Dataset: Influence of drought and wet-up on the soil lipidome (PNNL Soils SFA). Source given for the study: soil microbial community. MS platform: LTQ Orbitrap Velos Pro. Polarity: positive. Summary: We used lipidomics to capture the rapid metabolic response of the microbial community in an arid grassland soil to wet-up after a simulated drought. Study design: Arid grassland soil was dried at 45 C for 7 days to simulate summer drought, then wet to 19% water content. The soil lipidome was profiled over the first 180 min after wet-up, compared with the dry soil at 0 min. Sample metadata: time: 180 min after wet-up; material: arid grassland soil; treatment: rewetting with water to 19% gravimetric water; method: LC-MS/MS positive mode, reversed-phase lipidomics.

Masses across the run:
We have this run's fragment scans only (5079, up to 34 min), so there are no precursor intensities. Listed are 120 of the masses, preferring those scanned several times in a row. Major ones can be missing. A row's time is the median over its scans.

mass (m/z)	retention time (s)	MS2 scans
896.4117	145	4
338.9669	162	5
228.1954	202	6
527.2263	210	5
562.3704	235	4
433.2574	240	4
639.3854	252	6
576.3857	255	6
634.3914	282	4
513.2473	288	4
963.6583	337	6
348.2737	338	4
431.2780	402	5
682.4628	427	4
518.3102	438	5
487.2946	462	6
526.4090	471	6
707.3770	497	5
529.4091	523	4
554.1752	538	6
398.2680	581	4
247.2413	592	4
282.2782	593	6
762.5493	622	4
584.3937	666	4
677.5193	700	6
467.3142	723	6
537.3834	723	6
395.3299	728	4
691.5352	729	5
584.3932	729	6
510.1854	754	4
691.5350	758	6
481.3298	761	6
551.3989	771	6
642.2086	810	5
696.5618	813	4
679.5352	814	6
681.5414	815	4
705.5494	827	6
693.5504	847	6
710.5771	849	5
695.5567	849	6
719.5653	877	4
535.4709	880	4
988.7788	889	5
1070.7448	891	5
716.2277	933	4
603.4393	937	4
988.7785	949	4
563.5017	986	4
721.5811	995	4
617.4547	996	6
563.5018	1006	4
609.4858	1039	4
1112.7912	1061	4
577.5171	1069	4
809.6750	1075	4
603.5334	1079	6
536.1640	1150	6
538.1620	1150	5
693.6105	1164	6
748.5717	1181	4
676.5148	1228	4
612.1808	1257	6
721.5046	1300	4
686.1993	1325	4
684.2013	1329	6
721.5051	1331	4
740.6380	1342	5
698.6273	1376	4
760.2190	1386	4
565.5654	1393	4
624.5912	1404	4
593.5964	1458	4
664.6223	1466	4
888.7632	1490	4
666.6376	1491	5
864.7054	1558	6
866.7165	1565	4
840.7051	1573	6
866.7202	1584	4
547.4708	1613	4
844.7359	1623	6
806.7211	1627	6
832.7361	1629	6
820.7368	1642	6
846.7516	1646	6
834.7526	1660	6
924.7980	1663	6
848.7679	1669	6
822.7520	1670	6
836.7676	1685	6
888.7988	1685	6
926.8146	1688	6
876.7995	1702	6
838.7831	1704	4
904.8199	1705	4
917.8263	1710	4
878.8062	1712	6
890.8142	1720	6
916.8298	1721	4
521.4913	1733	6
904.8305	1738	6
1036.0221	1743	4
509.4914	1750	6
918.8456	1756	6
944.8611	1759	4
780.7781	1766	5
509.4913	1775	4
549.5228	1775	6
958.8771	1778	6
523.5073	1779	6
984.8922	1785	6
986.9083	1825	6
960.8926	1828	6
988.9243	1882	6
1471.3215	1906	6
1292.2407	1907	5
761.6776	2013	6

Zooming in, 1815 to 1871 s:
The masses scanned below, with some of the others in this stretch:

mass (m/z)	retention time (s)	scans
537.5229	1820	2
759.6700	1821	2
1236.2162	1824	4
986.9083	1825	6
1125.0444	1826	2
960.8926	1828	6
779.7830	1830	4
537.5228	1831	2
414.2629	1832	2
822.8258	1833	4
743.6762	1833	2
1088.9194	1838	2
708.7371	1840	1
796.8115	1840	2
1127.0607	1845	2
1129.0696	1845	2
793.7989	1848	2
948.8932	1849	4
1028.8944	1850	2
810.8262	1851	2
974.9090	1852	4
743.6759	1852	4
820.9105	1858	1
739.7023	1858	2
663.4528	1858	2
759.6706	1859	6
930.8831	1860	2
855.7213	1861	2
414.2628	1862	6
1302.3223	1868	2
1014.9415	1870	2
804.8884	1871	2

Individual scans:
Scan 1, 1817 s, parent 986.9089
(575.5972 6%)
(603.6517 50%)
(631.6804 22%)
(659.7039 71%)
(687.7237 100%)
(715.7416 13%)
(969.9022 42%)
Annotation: Best ion formula, uncertain: C63H120NO6+.
Peak formulas, by exact mass: 659.7039: C46H91O+ | 969.9022: C63H119NO5+•

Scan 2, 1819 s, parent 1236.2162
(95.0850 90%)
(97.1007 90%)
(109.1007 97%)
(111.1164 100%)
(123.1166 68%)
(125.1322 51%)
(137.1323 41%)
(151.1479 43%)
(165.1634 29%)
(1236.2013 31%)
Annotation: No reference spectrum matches. Formula: undetermined. By mass alone: 165.1634 C12H21+, 151.1479 C11H19+, 137.1323 C10H17+, 125.1322 C9H17+, 123.1166 C9H15+, 111.1164 C8H15+, 109.1007 C8H13+, 97.1007 C7H13+, 95.0850 C7H11+.

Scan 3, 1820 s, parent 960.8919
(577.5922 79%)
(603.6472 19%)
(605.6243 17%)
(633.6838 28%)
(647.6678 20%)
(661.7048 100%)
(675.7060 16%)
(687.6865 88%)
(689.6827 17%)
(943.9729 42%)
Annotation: Best ion formula, uncertain: C61H118NO6+.

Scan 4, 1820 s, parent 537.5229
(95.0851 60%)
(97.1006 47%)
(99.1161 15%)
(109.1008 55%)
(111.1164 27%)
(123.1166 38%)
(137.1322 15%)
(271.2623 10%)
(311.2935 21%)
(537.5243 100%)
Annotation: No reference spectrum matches. Tentative formulas, best first: C35H69O3+, score 0.85. Top candidate: [M+H]+ of C35H68O3. If C35H69O3+: assigned product ions: 311.2935 C20H39O2+, 271.2623 C17H35O2+, 137.1322 C10H17+, 123.1166 C9H15+, 111.1164 C8H15+, 109.1008 C8H13+, 99.1161 C7H15+, 97.1006 C7H13+, 95.0851 C7H11+.

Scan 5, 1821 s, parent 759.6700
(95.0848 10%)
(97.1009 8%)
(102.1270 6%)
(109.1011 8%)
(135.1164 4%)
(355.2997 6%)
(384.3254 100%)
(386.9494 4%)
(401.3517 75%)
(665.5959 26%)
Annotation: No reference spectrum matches. Tentative formulas, best first: C46H87N4O4+, score 0.11. By mass alone: 109.1011 C8H13+, 102.1270 C6H16N+, 97.1009 C7H13+, 95.0848 C7H11+.

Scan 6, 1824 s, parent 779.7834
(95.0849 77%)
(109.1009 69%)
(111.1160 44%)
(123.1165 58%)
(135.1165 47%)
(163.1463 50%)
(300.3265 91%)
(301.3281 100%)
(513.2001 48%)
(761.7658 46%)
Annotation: Best ion formula, uncertain: C51H103O4+. This scan alone may not settle the call.

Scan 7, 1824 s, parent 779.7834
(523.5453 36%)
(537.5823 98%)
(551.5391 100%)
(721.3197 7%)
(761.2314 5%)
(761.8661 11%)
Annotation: Best ion formula, uncertain: C51H103O4+.
Peak formulas, by exact mass: 523.5453: C35H71O2+ | 551.5391: C36H71O3+

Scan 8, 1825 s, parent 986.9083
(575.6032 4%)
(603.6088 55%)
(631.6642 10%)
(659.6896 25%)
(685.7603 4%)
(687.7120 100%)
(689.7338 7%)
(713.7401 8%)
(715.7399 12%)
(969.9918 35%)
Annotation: Best ion formula, uncertain: C63H120NO6+.

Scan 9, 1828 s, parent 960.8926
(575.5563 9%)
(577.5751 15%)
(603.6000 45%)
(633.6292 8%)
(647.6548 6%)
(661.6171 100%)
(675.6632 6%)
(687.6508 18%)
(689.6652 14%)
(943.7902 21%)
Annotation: Best ion formula, uncertain: C61H118NO6+.

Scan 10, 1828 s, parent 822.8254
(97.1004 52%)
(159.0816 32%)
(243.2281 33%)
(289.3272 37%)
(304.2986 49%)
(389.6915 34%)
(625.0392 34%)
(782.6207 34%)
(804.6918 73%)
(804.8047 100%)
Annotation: Best ion formula, uncertain: C53H108NO4+. This scan alone may not settle the call.

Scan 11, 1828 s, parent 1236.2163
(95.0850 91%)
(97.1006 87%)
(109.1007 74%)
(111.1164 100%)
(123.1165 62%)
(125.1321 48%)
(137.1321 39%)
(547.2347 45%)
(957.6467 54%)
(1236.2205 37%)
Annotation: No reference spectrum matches. Formula: undetermined. By mass alone: 137.1321 C10H17+, 125.1321 C9H17+, 123.1165 C9H15+, 111.1164 C8H15+, 109.1007 C8H13+, 97.1006 C7H13+, 95.0850 C7H11+.

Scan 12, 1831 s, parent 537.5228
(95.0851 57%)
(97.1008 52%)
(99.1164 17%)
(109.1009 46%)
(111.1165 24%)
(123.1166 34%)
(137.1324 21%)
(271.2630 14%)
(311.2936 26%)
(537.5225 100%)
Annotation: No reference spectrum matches. Tentative formulas, best first: C35H69O3+, score 0.84. Top candidate: [M+H]+ of C35H68O3. If C35H69O3+: fragment formulas: 311.2936 C20H39O2+, 271.2630 C17H35O2+, 137.1324 C10H17+, 123.1166 C9H15+, 111.1165 C8H15+, 109.1009 C8H13+, 99.1164 C7H15+, 97.1008 C7H13+, 95.0851 C7H11+.

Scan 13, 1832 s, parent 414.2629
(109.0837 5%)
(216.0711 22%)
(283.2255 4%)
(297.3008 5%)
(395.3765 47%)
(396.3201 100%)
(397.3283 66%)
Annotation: Ion formula C25H36NO4+; adduct and structure open. This scan alone may not settle the call. Much of the strong signal is not assigned to this ion.

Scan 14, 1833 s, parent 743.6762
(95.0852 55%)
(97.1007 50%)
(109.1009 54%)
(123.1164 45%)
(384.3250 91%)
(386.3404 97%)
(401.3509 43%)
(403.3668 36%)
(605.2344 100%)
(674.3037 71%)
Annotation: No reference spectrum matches. Formula: undetermined. By mass alone: 123.1164 C9H15+, 109.1009 C8H13+, 97.1007 C7H13+, 95.0852 C7H11+.

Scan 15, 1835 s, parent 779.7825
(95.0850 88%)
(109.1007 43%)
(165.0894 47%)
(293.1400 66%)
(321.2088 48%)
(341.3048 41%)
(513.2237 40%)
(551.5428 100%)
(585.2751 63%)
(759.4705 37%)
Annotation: Best ion formula, uncertain: C51H103O4+. This scan alone may not settle the call.

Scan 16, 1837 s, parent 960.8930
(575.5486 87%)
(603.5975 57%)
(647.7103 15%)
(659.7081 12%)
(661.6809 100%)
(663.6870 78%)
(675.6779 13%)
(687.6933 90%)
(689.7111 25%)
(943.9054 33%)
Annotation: Best ion formula, uncertain: C61H118NO6+.

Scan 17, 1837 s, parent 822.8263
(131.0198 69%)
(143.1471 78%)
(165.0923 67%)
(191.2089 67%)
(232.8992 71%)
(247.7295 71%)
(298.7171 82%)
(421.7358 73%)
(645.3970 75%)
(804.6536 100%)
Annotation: Best ion formula, uncertain: C53H108NO4+. This scan alone may not settle the call.

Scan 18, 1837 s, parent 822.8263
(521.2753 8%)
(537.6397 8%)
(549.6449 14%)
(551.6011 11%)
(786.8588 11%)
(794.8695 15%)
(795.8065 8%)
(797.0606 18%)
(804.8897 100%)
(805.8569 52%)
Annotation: Best ion formula, uncertain: C53H108NO4+. This scan alone may not settle the call.

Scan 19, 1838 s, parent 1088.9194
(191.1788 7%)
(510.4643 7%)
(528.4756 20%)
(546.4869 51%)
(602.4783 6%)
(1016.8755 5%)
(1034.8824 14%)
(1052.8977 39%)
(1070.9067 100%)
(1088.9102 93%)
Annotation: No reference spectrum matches. Formula: undetermined. Losses from the precursor: H2O to 1070.9067, 2 H2O to 1052.8977.

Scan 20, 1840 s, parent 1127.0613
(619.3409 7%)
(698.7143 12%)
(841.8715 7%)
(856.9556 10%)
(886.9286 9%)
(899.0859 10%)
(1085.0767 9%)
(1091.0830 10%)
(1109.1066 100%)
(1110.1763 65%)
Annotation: Best ion formula, uncertain: C73H140NO6+. This scan alone may not settle the call.

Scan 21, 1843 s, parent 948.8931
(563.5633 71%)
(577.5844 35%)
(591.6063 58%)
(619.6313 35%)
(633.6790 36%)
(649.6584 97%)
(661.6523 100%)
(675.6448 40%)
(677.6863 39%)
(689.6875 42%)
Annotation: Best ion formula, uncertain: C60H118NO6+.

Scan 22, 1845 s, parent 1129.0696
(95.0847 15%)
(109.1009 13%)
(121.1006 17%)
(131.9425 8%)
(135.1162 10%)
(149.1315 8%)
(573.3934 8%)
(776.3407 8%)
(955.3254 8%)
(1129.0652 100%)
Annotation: Best ion formula, uncertain: C73H140NO6+. What was isolated is the M+2 isotope of that ion.

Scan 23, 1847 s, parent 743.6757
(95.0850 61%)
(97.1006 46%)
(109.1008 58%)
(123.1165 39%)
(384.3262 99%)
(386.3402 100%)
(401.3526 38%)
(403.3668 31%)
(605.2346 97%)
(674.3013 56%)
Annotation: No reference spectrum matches. Formula: undetermined. By mass alone: 123.1165 C9H15+, 109.1008 C8H13+, 97.1006 C7H13+, 95.0850 C7H11+.

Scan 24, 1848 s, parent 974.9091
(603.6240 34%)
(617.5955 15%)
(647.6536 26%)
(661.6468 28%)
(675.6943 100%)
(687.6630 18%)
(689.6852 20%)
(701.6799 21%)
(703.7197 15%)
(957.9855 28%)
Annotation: Best ion formula, uncertain: C62H120NO6+.

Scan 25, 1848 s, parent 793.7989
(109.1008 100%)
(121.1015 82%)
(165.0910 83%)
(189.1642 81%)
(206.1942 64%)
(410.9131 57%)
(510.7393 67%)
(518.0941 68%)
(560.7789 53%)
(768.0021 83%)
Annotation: Best ion formula, uncertain: C52H105O4+. This scan alone may not settle the call.

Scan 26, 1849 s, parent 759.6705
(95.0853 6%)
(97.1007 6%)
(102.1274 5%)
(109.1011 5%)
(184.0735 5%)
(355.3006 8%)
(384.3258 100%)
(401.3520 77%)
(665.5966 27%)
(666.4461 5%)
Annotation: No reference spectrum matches. Formula: undetermined. By mass alone: 102.1274 C6H16N+, 97.1007 C7H13+, 95.0853 C7H11+.

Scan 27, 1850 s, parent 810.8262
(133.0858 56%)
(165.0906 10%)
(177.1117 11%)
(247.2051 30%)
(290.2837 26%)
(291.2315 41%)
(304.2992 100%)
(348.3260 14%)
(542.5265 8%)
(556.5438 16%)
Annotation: Best ion formula, uncertain: C52H108NO4+. Another ion of the same compound would help confirm this.
Peak formulas, by exact mass: 247.2051: C17H27O+ | 290.2837: C20H36N+ | 304.2992: C21H38N+ | 348.3260: C23H42NO+

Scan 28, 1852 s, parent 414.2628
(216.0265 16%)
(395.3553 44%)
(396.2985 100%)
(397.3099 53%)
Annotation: Ion formula C25H36NO4+; adduct and structure open. This scan alone may not settle the call. Much of the strong signal is not assigned to this ion.

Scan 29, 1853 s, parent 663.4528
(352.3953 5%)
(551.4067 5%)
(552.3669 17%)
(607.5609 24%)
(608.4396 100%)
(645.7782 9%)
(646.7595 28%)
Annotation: Ion formula C42H64O4P+; adduct and structure open. This scan alone may not settle the call.

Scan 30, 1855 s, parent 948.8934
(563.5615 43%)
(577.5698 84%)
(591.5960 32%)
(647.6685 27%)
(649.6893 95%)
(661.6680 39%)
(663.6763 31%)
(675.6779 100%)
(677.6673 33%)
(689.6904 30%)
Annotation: Best ion formula, uncertain: C60H118NO6+.

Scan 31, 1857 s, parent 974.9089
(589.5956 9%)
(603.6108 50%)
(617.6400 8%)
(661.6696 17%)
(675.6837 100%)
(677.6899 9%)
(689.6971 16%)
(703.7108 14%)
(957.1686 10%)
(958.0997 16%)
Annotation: Best ion formula, uncertain: C62H120NO6+.

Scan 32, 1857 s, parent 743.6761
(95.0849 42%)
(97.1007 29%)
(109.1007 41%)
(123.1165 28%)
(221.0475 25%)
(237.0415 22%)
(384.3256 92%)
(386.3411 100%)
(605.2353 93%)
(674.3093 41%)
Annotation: Best ion formula, uncertain: C49H88N2NaO+. This scan alone may not settle the call.
Peak formulas, by exact mass: 95.0849: C7H11+ | 97.1007: C7H13+ | 109.1007: C8H13+ | 123.1165: C9H15+ | 384.3256: C26H42NO+ | 386.3411: C26H44NO+

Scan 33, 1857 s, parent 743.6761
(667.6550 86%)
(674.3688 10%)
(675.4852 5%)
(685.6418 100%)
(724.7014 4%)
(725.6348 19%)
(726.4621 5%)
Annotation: Best ion formula, uncertain: C49H88N2NaO+. This scan alone may not settle the call.

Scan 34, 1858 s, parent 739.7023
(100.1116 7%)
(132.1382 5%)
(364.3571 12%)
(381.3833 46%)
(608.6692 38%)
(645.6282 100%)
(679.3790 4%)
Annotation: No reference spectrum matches. Tentative formulas, best first: C49H91N2O2+, score 0.20. By mass alone: 132.1382 C7H18NO+, 100.1116 C6H14N+.

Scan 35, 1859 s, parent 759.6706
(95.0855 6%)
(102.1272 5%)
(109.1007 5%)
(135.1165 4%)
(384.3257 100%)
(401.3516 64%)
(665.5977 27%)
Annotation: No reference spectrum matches. Tentative formulas, best first: C44H92N2O5P+, score 0.16; C46H87N4O4+, score 0.08. By mass alone: 95.0855 C7H11+.

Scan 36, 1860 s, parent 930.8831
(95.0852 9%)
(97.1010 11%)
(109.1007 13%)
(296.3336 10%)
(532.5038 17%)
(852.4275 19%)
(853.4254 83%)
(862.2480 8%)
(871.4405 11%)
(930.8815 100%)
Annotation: Best ion formula, uncertain: C60H116NO5+. This scan alone may not settle the call.

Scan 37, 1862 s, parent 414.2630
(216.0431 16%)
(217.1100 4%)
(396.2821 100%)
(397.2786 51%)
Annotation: Ion formula C25H36NO4+; adduct and structure open. This scan alone may not settle the call. Much of the strong signal is not assigned to this ion.

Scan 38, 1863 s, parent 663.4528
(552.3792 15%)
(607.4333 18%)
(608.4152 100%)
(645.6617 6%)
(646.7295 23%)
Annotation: Ion formula C42H64O4P+; adduct and structure open. This scan alone may not settle the call.

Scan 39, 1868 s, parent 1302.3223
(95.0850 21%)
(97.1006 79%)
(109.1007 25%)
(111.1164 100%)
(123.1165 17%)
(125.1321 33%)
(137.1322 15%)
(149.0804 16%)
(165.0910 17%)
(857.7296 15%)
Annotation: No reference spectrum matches. Formula: undetermined. By mass alone: 165.0910 C10H13O2+, 137.1322 C10H17+, 125.1321 C9H17+, 123.1165 C9H15+, 111.1164 C8H15+, 109.1007 C8H13+, 97.1006 C7H13+, 95.0850 C7H11+.

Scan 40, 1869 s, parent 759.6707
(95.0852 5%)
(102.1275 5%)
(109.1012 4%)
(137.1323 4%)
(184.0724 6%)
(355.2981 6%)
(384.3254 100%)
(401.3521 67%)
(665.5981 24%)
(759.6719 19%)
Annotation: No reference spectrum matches. Tentative formulas, best first: C44H92N2O5P+, score 0.20.

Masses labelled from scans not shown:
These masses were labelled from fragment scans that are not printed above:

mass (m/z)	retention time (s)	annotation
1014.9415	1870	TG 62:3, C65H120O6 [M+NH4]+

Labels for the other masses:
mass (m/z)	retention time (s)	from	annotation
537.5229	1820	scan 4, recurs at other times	not assigned (perhaps background, or a peak's tail)
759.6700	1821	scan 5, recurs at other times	not assigned (perhaps background, or a peak's tail)
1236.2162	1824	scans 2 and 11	not assigned
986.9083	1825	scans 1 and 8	tentatively C63H120NO6+
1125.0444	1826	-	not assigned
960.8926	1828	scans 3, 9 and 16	tentatively C61H118NO6+
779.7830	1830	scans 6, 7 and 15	tentatively C51H103O4+
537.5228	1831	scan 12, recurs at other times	not assigned (perhaps background, or a peak's tail)
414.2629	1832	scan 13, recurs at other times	probably C25H36NO4+ (the spectrum may be mixed) (perhaps background, or a peak's tail)
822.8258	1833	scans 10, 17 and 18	tentatively C53H108NO4+
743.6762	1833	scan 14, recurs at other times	not assigned (perhaps background, or a peak's tail)
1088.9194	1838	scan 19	not assigned
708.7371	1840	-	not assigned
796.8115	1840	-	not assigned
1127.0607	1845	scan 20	tentatively C73H140NO6+
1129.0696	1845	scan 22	perhaps an isotope peak of C73H140NO6+
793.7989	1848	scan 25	tentatively C52H105O4+
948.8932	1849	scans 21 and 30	tentatively C60H118NO6+
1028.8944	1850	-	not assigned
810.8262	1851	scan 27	tentatively C52H108NO4+
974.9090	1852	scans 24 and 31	tentatively C62H120NO6+
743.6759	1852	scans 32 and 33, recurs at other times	tentatively C49H88N2NaO+ (perhaps background, or a peak's tail)
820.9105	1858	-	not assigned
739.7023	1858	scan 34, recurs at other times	not assigned (perhaps background, or a peak's tail)
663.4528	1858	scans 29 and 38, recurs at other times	probably C42H64O4P+ (perhaps background, or a peak's tail)
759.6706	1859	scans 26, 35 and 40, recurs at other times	not assigned (perhaps background, or a peak's tail)
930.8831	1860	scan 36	tentatively C60H116NO5+
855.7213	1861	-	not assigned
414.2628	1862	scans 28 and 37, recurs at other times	probably C25H36NO4+ (the spectrum may be mixed) (perhaps background, or a peak's tail)
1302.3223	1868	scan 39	not assigned
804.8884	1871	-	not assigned